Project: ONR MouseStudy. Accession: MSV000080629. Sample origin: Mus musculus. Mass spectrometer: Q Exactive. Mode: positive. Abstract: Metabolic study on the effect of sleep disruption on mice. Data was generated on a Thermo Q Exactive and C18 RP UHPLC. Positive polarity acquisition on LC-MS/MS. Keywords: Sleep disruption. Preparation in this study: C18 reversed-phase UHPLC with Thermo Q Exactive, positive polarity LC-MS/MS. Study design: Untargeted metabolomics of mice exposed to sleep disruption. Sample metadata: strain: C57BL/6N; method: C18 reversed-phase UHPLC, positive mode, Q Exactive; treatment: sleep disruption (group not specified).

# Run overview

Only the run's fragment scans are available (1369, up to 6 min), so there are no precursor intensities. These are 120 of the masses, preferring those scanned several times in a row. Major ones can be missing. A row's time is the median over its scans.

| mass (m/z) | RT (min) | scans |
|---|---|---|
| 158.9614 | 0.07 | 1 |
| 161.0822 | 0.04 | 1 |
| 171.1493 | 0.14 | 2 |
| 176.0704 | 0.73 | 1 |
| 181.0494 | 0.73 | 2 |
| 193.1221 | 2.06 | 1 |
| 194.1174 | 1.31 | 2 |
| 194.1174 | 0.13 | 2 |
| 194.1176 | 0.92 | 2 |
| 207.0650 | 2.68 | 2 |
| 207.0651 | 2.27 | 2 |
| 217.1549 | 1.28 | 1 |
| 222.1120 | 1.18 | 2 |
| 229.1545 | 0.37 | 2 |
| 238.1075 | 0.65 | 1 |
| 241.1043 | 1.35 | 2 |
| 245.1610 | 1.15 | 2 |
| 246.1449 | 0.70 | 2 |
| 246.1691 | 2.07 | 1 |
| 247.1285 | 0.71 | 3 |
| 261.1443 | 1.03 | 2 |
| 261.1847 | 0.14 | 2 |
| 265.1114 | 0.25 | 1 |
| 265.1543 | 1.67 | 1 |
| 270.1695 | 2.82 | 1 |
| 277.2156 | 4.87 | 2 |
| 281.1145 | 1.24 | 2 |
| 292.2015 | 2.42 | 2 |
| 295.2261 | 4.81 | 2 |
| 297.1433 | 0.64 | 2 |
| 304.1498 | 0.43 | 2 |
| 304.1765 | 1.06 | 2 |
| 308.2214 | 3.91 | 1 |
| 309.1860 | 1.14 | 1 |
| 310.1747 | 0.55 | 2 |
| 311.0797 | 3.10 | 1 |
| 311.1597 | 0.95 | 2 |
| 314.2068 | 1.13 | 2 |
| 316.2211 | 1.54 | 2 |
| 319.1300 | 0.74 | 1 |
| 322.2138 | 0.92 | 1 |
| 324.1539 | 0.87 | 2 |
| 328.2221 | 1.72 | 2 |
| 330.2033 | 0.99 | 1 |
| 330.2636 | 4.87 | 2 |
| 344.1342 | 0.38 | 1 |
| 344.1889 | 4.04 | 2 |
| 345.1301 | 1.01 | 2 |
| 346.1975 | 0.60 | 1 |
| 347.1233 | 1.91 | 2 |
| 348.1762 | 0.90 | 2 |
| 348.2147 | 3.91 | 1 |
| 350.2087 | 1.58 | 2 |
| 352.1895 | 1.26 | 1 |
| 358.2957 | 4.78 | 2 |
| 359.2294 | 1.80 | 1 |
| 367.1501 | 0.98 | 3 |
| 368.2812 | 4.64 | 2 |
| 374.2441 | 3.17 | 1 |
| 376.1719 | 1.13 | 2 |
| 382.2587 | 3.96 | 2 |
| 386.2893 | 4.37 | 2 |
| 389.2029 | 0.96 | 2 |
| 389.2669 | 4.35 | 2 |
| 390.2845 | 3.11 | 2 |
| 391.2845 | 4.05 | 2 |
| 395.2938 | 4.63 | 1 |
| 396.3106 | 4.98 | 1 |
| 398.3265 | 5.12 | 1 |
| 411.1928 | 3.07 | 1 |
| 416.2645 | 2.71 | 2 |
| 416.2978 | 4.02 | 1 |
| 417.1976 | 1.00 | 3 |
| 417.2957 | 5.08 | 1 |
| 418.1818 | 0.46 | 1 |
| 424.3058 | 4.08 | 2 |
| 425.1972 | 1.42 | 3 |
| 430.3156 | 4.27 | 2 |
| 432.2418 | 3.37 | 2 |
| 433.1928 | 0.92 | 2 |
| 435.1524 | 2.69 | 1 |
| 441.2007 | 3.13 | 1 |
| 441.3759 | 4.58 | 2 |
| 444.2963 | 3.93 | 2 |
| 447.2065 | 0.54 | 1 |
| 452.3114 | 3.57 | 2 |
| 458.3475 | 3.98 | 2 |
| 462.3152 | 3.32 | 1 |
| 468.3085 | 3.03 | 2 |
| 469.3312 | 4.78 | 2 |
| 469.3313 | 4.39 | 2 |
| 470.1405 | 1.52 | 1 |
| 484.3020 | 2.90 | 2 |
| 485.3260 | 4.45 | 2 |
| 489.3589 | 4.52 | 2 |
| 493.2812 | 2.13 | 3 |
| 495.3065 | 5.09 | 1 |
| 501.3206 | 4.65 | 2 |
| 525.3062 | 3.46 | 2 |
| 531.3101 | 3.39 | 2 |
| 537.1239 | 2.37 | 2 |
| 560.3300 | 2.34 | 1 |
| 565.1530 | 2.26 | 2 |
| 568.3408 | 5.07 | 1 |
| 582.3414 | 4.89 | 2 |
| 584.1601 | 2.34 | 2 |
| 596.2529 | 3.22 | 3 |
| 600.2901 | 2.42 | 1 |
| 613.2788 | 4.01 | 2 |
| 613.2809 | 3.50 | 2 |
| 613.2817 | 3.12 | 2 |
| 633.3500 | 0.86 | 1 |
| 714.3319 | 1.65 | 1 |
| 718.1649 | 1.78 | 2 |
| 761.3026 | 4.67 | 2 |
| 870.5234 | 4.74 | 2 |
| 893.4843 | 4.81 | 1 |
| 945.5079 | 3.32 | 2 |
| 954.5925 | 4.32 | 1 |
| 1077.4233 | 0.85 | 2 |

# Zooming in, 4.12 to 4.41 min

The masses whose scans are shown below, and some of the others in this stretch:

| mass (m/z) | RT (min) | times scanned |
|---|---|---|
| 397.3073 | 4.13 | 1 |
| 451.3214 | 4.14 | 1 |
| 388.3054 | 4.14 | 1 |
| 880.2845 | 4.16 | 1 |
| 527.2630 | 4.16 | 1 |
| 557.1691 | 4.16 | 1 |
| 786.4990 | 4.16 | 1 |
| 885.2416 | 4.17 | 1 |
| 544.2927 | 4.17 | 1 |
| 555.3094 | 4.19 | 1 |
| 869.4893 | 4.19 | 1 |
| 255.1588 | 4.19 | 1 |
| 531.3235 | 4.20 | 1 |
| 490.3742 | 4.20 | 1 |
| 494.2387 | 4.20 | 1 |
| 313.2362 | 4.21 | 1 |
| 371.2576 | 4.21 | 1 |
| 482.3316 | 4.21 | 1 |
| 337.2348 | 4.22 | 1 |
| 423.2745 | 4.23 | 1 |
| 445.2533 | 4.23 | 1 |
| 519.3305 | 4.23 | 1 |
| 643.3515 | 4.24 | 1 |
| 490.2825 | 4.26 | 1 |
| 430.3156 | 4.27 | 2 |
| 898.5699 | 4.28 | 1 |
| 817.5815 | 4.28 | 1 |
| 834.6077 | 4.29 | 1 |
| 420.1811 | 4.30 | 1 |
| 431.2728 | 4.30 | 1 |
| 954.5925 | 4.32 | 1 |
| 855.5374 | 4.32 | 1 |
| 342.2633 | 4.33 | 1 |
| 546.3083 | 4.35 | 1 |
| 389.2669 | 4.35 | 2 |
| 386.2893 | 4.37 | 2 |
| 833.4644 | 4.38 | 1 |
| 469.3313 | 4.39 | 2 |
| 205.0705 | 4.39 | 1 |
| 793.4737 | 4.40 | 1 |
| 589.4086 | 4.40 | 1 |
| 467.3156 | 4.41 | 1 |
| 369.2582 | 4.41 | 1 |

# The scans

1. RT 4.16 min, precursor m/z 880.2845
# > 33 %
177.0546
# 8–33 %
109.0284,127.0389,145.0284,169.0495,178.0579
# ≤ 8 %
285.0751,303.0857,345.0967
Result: [M+NH4]+ of C40H46O21; a weak lead is COc1cc(C=CC(=O)OCC2OC(COC(C)=O)(OC3OC(COC(C)=O)C(O)C(OC(C)=O)C3OC(C)=O)C(OC(=O)C=Cc3ccc(O)c(OC)c3)C2O)ccc1O or something close to it. Likely class: Carboxylic acids and derivatives.
Fragment ions: 109.0284 C6H5O2+ | 127.0389 C6H7O3+ | 145.0284 C9H5O2+ | 169.0495 C8H9O4+ | 177.0546 C10H9O3+ | 345.0967 C18H17O7+

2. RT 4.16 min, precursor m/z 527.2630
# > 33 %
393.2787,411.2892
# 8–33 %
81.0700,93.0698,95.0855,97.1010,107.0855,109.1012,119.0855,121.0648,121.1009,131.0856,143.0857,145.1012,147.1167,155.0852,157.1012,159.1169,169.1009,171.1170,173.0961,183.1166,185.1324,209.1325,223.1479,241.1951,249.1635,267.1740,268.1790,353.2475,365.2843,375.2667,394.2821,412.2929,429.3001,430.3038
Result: Ion C27H43O8S+, likely [M+H]+ of C27H42O8S; structure open. Likely class: Steroids and steroid derivatives.
Fragment ions: 81.0700 C6H9+ | 93.0698 C7H9+ | 95.0855 C7H11+ | 97.1010 C7H13+ | 107.0855 C8H11+ | 109.1012 C8H13+ | 119.0855 C9H11+ | 121.0648 C8H9O+ | 121.1009 C9H13+ | 131.0856 C10H11+ | 143.0857 C11H11+ | 145.1012 C11H13+ | 147.1167 C11H15+ | 155.0852 C12H11+ | 157.1012 C12H13+ | 159.1169 C12H15+ | 169.1009 C13H13+ | 171.1170 C13H15+ | 173.0961 C12H13O+ | 183.1166 C14H15+ | 185.1324 C14H17+ | 209.1325 C16H17+ | 223.1479 C17H19+ | 241.1951 C18H25+ | 249.1635 C19H21+ | 267.1740 C19H23O+ | 353.2475 C24H33O2+ | 365.2843 C26H37O+ | 429.3001 C27H41O4+ loss of H2O4S

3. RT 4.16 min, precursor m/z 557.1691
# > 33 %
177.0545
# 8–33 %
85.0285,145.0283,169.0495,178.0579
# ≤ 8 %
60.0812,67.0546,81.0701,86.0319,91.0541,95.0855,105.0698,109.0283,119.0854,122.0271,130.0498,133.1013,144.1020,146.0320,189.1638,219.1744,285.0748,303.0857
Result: Ion formula probably C28H29O12+.
Fragment ions: 85.0285 C4H5O2+ | 119.0854 C9H11+ | 145.0283 C9H5O2+ | 169.0495 C8H9O4+ | 177.0545 C10H9O3+

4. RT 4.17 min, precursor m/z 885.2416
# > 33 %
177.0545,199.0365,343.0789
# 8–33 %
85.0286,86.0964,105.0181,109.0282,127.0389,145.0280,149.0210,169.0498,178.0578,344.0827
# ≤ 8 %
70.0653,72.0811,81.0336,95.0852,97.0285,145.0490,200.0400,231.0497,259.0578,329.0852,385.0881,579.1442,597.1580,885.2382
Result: Appears at about the same time as scan 1, and together they fit one molecule, C40H46O21, as [M+NH4]+ there and [M+Na]+ here. [M+Na]+ of C40H46O21; a weak lead is COc1cc(C=CC(=O)OCC2OC(COC(C)=O)(OC3OC(COC(C)=O)C(O)C(OC(C)=O)C3OC(C)=O)C(OC(=O)C=Cc3ccc(O)c(OC)c3)C2O)ccc1O or something close to it. Likely class: Carboxylic acids and derivatives.
Fragment ions: 85.0286 C4H5O2+ | 105.0181 C3H5O4+ | 109.0282 C6H5O2+ | 127.0389 C6H7O3+ | 145.0280 C9H5O2+ | 149.0210 C6H6NaO3+ | 169.0498 C8H9O4+ | 177.0545 C10H9O3+ | 199.0365 C10H8NaO3+ | 231.0497 C9H11O7+ | 259.0578 C12H12NaO5+ | 885.2382 C40H46NaO21+ (precursor)

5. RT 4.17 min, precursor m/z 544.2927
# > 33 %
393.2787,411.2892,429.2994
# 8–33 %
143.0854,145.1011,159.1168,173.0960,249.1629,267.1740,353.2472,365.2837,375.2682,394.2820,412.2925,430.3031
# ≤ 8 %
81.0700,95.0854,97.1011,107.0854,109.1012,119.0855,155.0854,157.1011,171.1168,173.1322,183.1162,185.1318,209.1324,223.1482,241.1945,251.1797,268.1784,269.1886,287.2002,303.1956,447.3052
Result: Appears at about the same time as scan 2, and together they fit one molecule, C27H42O8S, as [M+H]+ there and [M+NH4]+ here. So this ion is probably C27H46NO8S+.

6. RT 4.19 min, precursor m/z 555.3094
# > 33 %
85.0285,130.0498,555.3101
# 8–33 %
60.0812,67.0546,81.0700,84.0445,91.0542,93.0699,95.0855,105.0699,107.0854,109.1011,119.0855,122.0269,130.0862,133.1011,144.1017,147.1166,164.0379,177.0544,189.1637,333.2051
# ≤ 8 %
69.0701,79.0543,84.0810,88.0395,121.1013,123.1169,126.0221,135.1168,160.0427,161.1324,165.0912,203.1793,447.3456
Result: Small ions: 147.1166 C11H15+, 135.1168 C10H15+, 133.1011 C10H13+, 130.0498 C5H8NO3+, 123.1169 C9H15+, 121.1013 C9H13+, 119.0855 C9H11+, 109.1011 C8H13+, 107.0854 C8H11+, 105.0699 C8H9+, 95.0855 C7H11+, 93.0699 C7H9+, 91.0542 C7H7+, 88.0395 C3H6NO2+, 85.0285 C4H5O2+, 84.0810 C5H10N+, 84.0445 C4H6NO+, 81.0700 C6H9+, 79.0543 C6H7+, 69.0701 C5H9+, 67.0546 C5H7+, 60.0812 C3H10N+. Possible markers: 91.0542 (benzyl or tropylium), 85.0285 (the acylcarnitine marker). Formula: undetermined. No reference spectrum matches.

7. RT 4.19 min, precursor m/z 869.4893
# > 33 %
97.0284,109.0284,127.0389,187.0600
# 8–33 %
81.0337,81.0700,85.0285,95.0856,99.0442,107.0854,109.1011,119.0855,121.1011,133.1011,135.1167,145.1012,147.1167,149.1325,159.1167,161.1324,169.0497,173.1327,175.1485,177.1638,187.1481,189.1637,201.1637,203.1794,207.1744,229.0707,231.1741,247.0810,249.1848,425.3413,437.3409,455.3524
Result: Ion formula C45H73O16+; adduct and structure open.
Fragment ions: 81.0337 C5H5O+ | 81.0700 C6H9+ | 85.0285 C4H5O2+ | 95.0856 C7H11+ | 97.0284 C5H5O2+ | 99.0442 C5H7O2+ | 107.0854 C8H11+ | 109.0284 C6H5O2+ | 109.1011 C8H13+ | 119.0855 C9H11+ | 121.1011 C9H13+ | 127.0389 C6H7O3+ | 133.1011 C10H13+ | 135.1167 C10H15+ | 145.1012 C11H13+ | 147.1167 C11H15+ | 149.1325 C11H17+ | 159.1167 C12H15+ | 161.1324 C12H17+ | 169.0497 C8H9O4+ | 173.1327 C13H17+ | 175.1485 C13H19+ | 177.1638 C13H21+ | 187.0600 C8H11O5+ | 187.1481 C14H19+ | 189.1637 C14H21+ | 201.1637 C15H21+ | 203.1794 C15H23+ | 207.1744 C14H23O+ | 229.0707 C10H13O6+ | 231.1741 C16H23O+ | 247.0810 C10H15O7+ | 249.1848 C16H25O2+ | 425.3413 C29H45O2+ | 437.3409 C30H45O2+ | 455.3524 C30H47O3+

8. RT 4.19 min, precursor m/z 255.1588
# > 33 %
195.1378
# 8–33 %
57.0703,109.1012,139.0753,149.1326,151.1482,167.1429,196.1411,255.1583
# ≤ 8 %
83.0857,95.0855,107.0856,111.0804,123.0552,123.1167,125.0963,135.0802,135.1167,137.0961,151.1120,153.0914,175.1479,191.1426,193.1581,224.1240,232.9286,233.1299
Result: Ion C14H23O4+, likely [M+H]+ of C14H22O4; structure open.
Fragment ions: 57.0703 C4H9+ | 95.0855 C7H11+ | 109.1012 C8H13+ | 125.0963 C8H13O+ | 137.0961 C9H13O+ | 139.0753 C8H11O2+ | 149.1326 C11H17+ | 151.1482 C11H19+ | 167.1429 C11H19O+ loss of C3H4O3 | 195.1378 C12H19O2+ loss of C2H4O2 | 255.1583 C14H23O4+ (precursor)

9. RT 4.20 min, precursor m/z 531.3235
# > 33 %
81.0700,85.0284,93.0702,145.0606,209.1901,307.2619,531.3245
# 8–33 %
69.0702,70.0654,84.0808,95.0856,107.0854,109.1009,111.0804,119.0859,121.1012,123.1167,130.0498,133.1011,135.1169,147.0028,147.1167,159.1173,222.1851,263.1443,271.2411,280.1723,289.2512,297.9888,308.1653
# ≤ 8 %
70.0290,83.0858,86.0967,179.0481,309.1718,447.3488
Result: Small ions: 159.1173 C12H15+, 147.1167 C11H15+, 145.0606 C5H9N2O3+, 135.1169 C10H15+, 133.1011 C10H13+, 130.0498 C5H8NO3+, 123.1167 C9H15+, 121.1012 C9H13+, 119.0859 C9H11+, 109.1009 C8H13+, 107.0854 C8H11+, 95.0856 C7H11+, 93.0702 C7H9+, 86.0967 C5H12N+, 85.0284 C4H5O2+, 84.0808 C5H10N+, 83.0858 C6H11+, 81.0700 C6H9+, 70.0654 C4H8N+, 70.0290 C3H4NO+, 69.0702 C5H9+. Possible markers: 70.0654 (proline immonium). Ranked ion formulas (unconfirmed): C30H47N2O4S+, score 0.14. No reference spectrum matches.

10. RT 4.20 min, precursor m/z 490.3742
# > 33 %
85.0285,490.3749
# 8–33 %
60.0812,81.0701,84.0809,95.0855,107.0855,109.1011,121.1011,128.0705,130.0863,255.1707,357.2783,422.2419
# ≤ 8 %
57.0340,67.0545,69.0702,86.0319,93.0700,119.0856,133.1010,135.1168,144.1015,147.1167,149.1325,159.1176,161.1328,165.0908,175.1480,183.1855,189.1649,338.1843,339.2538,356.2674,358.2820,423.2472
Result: Ion formula probably C26H52NO7+. Another ion of the same compound would help confirm this.
Fragment ions: 57.0340 C3H5O+ | 60.0812 C3H10N+ | 67.0545 C5H7+ | 69.0702 C5H9+ | 81.0701 C6H9+ | 84.0809 C5H10N+ | 85.0285 C4H5O2+ | 93.0700 C7H9+ | 95.0855 C7H11+ | 107.0855 C8H11+ | 109.1011 C8H13+ | 119.0856 C9H11+ | 121.1011 C9H13+ | 128.0705 C6H10NO2+ | 130.0863 C6H12NO2+ | 133.1010 C10H13+ | 135.1168 C10H15+ | 144.1015 C7H14NO2+ | 147.1167 C11H15+ | 149.1325 C11H17+ | 159.1176 C12H15+ | 161.1328 C12H17+ | 165.0908 C10H13O2+ | 175.1480 C13H19+ | 189.1649 C14H21+ | 357.2783 C24H37O2+ | 490.3749 C26H52NO7+ (precursor)

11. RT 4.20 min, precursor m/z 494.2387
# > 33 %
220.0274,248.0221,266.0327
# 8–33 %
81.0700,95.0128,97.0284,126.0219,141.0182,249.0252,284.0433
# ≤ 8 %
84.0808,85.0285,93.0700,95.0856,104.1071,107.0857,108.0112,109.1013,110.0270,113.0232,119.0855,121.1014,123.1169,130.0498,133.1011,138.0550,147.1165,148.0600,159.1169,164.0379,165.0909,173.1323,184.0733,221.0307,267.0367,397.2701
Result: Ion formula probably C25H36NO9+. This spectrum alone may not be enough to confirm it. Some main peaks are unassigned, so the spectrum may be mixed.

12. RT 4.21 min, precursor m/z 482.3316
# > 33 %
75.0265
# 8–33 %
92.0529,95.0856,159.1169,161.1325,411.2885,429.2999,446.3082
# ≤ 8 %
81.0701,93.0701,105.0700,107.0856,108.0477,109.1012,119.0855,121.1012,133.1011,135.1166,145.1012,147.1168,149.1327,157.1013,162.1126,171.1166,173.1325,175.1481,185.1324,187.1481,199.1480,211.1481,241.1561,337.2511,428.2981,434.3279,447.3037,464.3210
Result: [M+H]+ of C27H47NO4S; a weak lead is CSCCNC(=O)CCC(C)C1CCC2C3C(O)CC4CC(O)CCC4(C)C3CC(O)C12C or something close to it. Likely class: Steroids and steroid derivatives. A better scan would help confirm this.
Ranked candidates for C27H47NO4S [M+H]+: CSCCNC(=O)CCC(C)C1CCC2C3C(O)CC4CC(O)CCC4(C)C3CC(O)C12C (0.36) | CSCCNC(=O)CCC(C)C1CCC2C3C(O)C(O)C4CC(O)CCC4(C)C3CCC12C (0.11) | something else (0.53)
Fragment ions: 75.0265 C3H7S+ | 81.0701 C6H9+ | 92.0529 C3H10NS+ | 95.0856 C7H11+ | 105.0700 C8H9+ | 107.0856 C8H11+ | 108.0477 C3H10NOS+ | 109.1012 C8H13+ | 119.0855 C9H11+ | 121.1012 C9H13+ | 133.1011 C10H13+ | 135.1166 C10H15+ | 145.1012 C11H13+ | 147.1168 C11H15+ | 159.1169 C12H15+ | 161.1325 C12H17+ | 162.1126 C7H16NO3+ | 173.1325 C13H17+ | 185.1324 C14H17+ | 187.1481 C14H19+ | 337.2511 C24H33O+ | 428.2981 C27H42NOS+ loss of 3 H2O | 446.3082 C27H44NO2S+ loss of 2 H2O | 464.3210 C27H46NO3S+ loss of H2O

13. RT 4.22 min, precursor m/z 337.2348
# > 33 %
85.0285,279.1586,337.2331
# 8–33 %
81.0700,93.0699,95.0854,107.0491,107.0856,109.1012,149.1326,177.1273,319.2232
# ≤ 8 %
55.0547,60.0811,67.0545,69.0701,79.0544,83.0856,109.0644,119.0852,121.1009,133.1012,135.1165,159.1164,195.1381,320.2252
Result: Ion formula probably C20H33O4+. A better scan would help confirm this.
Fragment ions: 55.0547 C4H7+ | 67.0545 C5H7+ | 81.0700 C6H9+ | 83.0856 C6H11+ | 85.0285 C4H5O2+ | 93.0699 C7H9+ | 95.0854 C7H11+ | 107.0491 C7H7O+ | 107.0856 C8H11+ | 109.1012 C8H13+ | 119.0852 C9H11+ | 121.1009 C9H13+ | 135.1165 C10H15+ | 149.1326 C11H17+ | 159.1164 C12H15+ | 177.1273 C12H17O+ | 195.1381 C12H19O2+ | 279.1586 C16H23O4+ loss of C4H10

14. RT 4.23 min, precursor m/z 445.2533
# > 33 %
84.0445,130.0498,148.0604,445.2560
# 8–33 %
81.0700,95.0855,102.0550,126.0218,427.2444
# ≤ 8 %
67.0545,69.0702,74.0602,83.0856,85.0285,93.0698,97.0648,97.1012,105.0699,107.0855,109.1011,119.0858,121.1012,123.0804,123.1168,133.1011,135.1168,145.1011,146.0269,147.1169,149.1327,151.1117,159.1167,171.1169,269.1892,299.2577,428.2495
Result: Ion formula probably C24H38NaO6+. Another ion of the same compound would help confirm this. Some main peaks are unassigned, so the spectrum may be mixed.

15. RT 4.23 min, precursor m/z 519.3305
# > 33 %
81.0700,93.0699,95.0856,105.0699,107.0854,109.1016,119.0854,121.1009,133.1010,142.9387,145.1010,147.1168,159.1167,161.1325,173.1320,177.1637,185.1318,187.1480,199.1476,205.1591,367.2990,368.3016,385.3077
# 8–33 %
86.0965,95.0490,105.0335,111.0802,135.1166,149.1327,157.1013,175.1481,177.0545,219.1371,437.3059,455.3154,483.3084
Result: Precursor loses 2 H2O to 483.3084, CH2O2 + H2O to 455.3154. Small ions: 173.1320 C13H17+, 161.1325 C12H17+, 159.1167 C12H15+, 157.1013 C12H13+, 149.1327 C11H17+, 147.1168 C11H15+, 145.1010 C11H13+, 135.1166 C10H15+, 133.1010 C10H13+, 121.1009 C9H13+, 119.0854 C9H11+, 109.1016 C8H13+, 107.0854 C8H11+, 105.0699 C8H9+, 95.0856 C7H11+, 93.0699 C7H9+, 86.0965 C5H12N+, 81.0700 C6H9+. Possible markers: 86.0965 (leucine or isoleucine immonium). Formula: undetermined. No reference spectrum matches.

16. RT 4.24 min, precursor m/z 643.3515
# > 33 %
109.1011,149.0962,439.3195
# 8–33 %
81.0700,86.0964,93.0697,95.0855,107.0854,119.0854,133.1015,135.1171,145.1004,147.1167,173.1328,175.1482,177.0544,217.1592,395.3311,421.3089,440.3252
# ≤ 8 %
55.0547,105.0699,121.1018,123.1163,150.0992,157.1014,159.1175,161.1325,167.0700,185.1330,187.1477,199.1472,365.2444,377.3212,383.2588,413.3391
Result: Small ions: 173.1328 C13H17+, 161.1325 C12H17+, 159.1175 C12H15+, 157.1014 C12H13+, 147.1167 C11H15+, 145.1004 C11H13+, 135.1171 C10H15+, 133.1015 C10H13+, 123.1163 C9H15+, 121.1018 C9H13+, 119.0854 C9H11+, 109.1011 C8H13+, 107.0854 C8H11+, 105.0699 C8H9+, 95.0855 C7H11+, 93.0697 C7H9+, 86.0964 C5H12N+, 81.0700 C6H9+, 55.0547 C4H7+. Formula: undetermined. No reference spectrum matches.

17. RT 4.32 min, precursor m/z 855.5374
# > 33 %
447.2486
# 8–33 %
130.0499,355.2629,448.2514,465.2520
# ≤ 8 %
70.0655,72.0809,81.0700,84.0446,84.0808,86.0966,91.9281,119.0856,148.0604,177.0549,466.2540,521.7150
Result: Ion formula C48H80KO10+; adduct and structure open. Another ion of the same compound would help confirm this.
Fragment ions: 119.0856 C9H11+ | 447.2486 C24H40KO5+

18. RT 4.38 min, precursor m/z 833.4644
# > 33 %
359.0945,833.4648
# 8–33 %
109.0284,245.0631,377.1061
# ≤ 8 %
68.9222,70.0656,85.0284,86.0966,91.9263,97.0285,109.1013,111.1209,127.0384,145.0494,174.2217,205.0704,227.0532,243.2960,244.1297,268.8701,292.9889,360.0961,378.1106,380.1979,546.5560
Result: Ion C43H70NaO14+, likely [M+Na]+ of C43H70O14; structure open. Likely class: Prenol lipids.
Fragment ions: 85.0284 C4H5O2+ | 97.0285 C5H5O2+ | 109.0284 C6H5O2+ | 109.1013 C8H13+ | 127.0384 C6H7O3+ | 145.0494 C6H9O4+ | 205.0704 C8H13O6+ | 227.0532 C8H12NaO6+ | 245.0631 C8H14NaO7+ | 292.9889 C10H6NaO9+ | 359.0945 C13H20NaO10+ | 833.4648 C43H70NaO14+ (precursor)

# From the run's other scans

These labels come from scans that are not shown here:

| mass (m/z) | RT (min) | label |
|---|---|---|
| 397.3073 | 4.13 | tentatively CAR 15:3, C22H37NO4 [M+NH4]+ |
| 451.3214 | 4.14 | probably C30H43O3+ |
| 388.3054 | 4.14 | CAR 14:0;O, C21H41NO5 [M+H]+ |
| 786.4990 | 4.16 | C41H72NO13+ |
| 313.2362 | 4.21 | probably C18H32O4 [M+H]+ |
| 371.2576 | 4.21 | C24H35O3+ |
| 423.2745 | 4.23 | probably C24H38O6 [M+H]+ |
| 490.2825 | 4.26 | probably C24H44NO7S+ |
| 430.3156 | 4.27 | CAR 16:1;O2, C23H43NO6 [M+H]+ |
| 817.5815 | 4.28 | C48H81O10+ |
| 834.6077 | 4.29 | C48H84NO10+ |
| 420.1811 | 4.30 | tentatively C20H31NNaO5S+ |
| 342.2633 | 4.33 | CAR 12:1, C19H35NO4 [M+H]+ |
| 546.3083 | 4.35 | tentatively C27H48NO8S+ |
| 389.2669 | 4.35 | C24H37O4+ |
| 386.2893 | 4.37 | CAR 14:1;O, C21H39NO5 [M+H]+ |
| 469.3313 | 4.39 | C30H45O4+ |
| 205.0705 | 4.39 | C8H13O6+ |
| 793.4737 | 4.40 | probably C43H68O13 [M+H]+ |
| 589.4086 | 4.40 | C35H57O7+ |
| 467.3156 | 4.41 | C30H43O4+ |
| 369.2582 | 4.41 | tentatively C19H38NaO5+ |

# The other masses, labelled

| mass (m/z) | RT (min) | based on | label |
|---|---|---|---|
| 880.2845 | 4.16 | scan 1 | tentatively COc1cc(C=CC(=O)OCC2OC(COC(C)=O)(OC3OC(COC(C)=O)C(O)C(OC(C)=O)C3OC(C)=O)C(OC(=O)C=Cc3ccc(O)c(OC)c3)C2O)ccc1O or an isomer, C40H46O21 [M+NH4]+ |
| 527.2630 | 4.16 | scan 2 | probably C27H42O8S [M+H]+ |
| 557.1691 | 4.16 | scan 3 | tentatively C28H29O12+ |
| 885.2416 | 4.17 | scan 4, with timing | probably [M+Na]+ of the molecule that gives 880.2845 (C40H46O21) |
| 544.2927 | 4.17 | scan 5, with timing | probably [M+NH4]+ of the molecule that gives 527.2630 (C27H42O8S) |
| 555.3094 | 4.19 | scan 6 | not assigned |
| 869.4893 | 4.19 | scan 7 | C45H73O16+ |
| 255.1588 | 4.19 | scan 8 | probably C14H22O4 [M+H]+ |
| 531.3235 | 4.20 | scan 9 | not assigned |
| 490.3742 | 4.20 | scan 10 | tentatively C26H52NO7+ |
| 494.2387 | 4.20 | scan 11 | tentatively C25H36NO9+ (the spectrum may be mixed) |
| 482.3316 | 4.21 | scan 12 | tentatively CSCCNC(=O)CCC(C)C1CCC2C3C(O)CC4CC(O)CCC4(C)C3CC(O)C12C or an isomer, C27H47NO4S [M+H]+ |
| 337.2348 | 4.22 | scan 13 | tentatively C20H33O4+ |
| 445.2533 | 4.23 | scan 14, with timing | probably [M+Na]+ of the molecule that gives 423.2745 (C24H38O6) |
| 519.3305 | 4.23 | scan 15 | not assigned |
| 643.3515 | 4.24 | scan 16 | not assigned |
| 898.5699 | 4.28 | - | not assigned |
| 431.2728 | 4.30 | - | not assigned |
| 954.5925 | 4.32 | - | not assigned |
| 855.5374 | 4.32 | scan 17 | probably C48H80KO10+ |
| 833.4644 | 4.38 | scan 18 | probably C43H70O14 [M+Na]+ |

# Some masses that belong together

- At 4.16 min, 2 masses probably come from one molecule, tentatively COc1cc(C=CC(=O)OCC2OC(COC(C)=O)(OC3OC(COC(C)=O)C(O)C(OC(C)=O)C3OC(C)=O)C(OC(=O)C=Cc3ccc(O)c(OC)c3)C2O)ccc1O or an isomer (C40H46O21): 880.2845 [M+NH4]+ and 885.2416 [M+Na]+.
- At 4.16 min, 2 masses probably come from one molecule, C27H42O8S: 527.2630 [M+H]+ and 544.2927 [M+NH4]+.
- At 4.23 min, 2 masses probably come from one molecule, C24H38O6: 423.2745 [M+H]+ and 445.2533 [M+Na]+.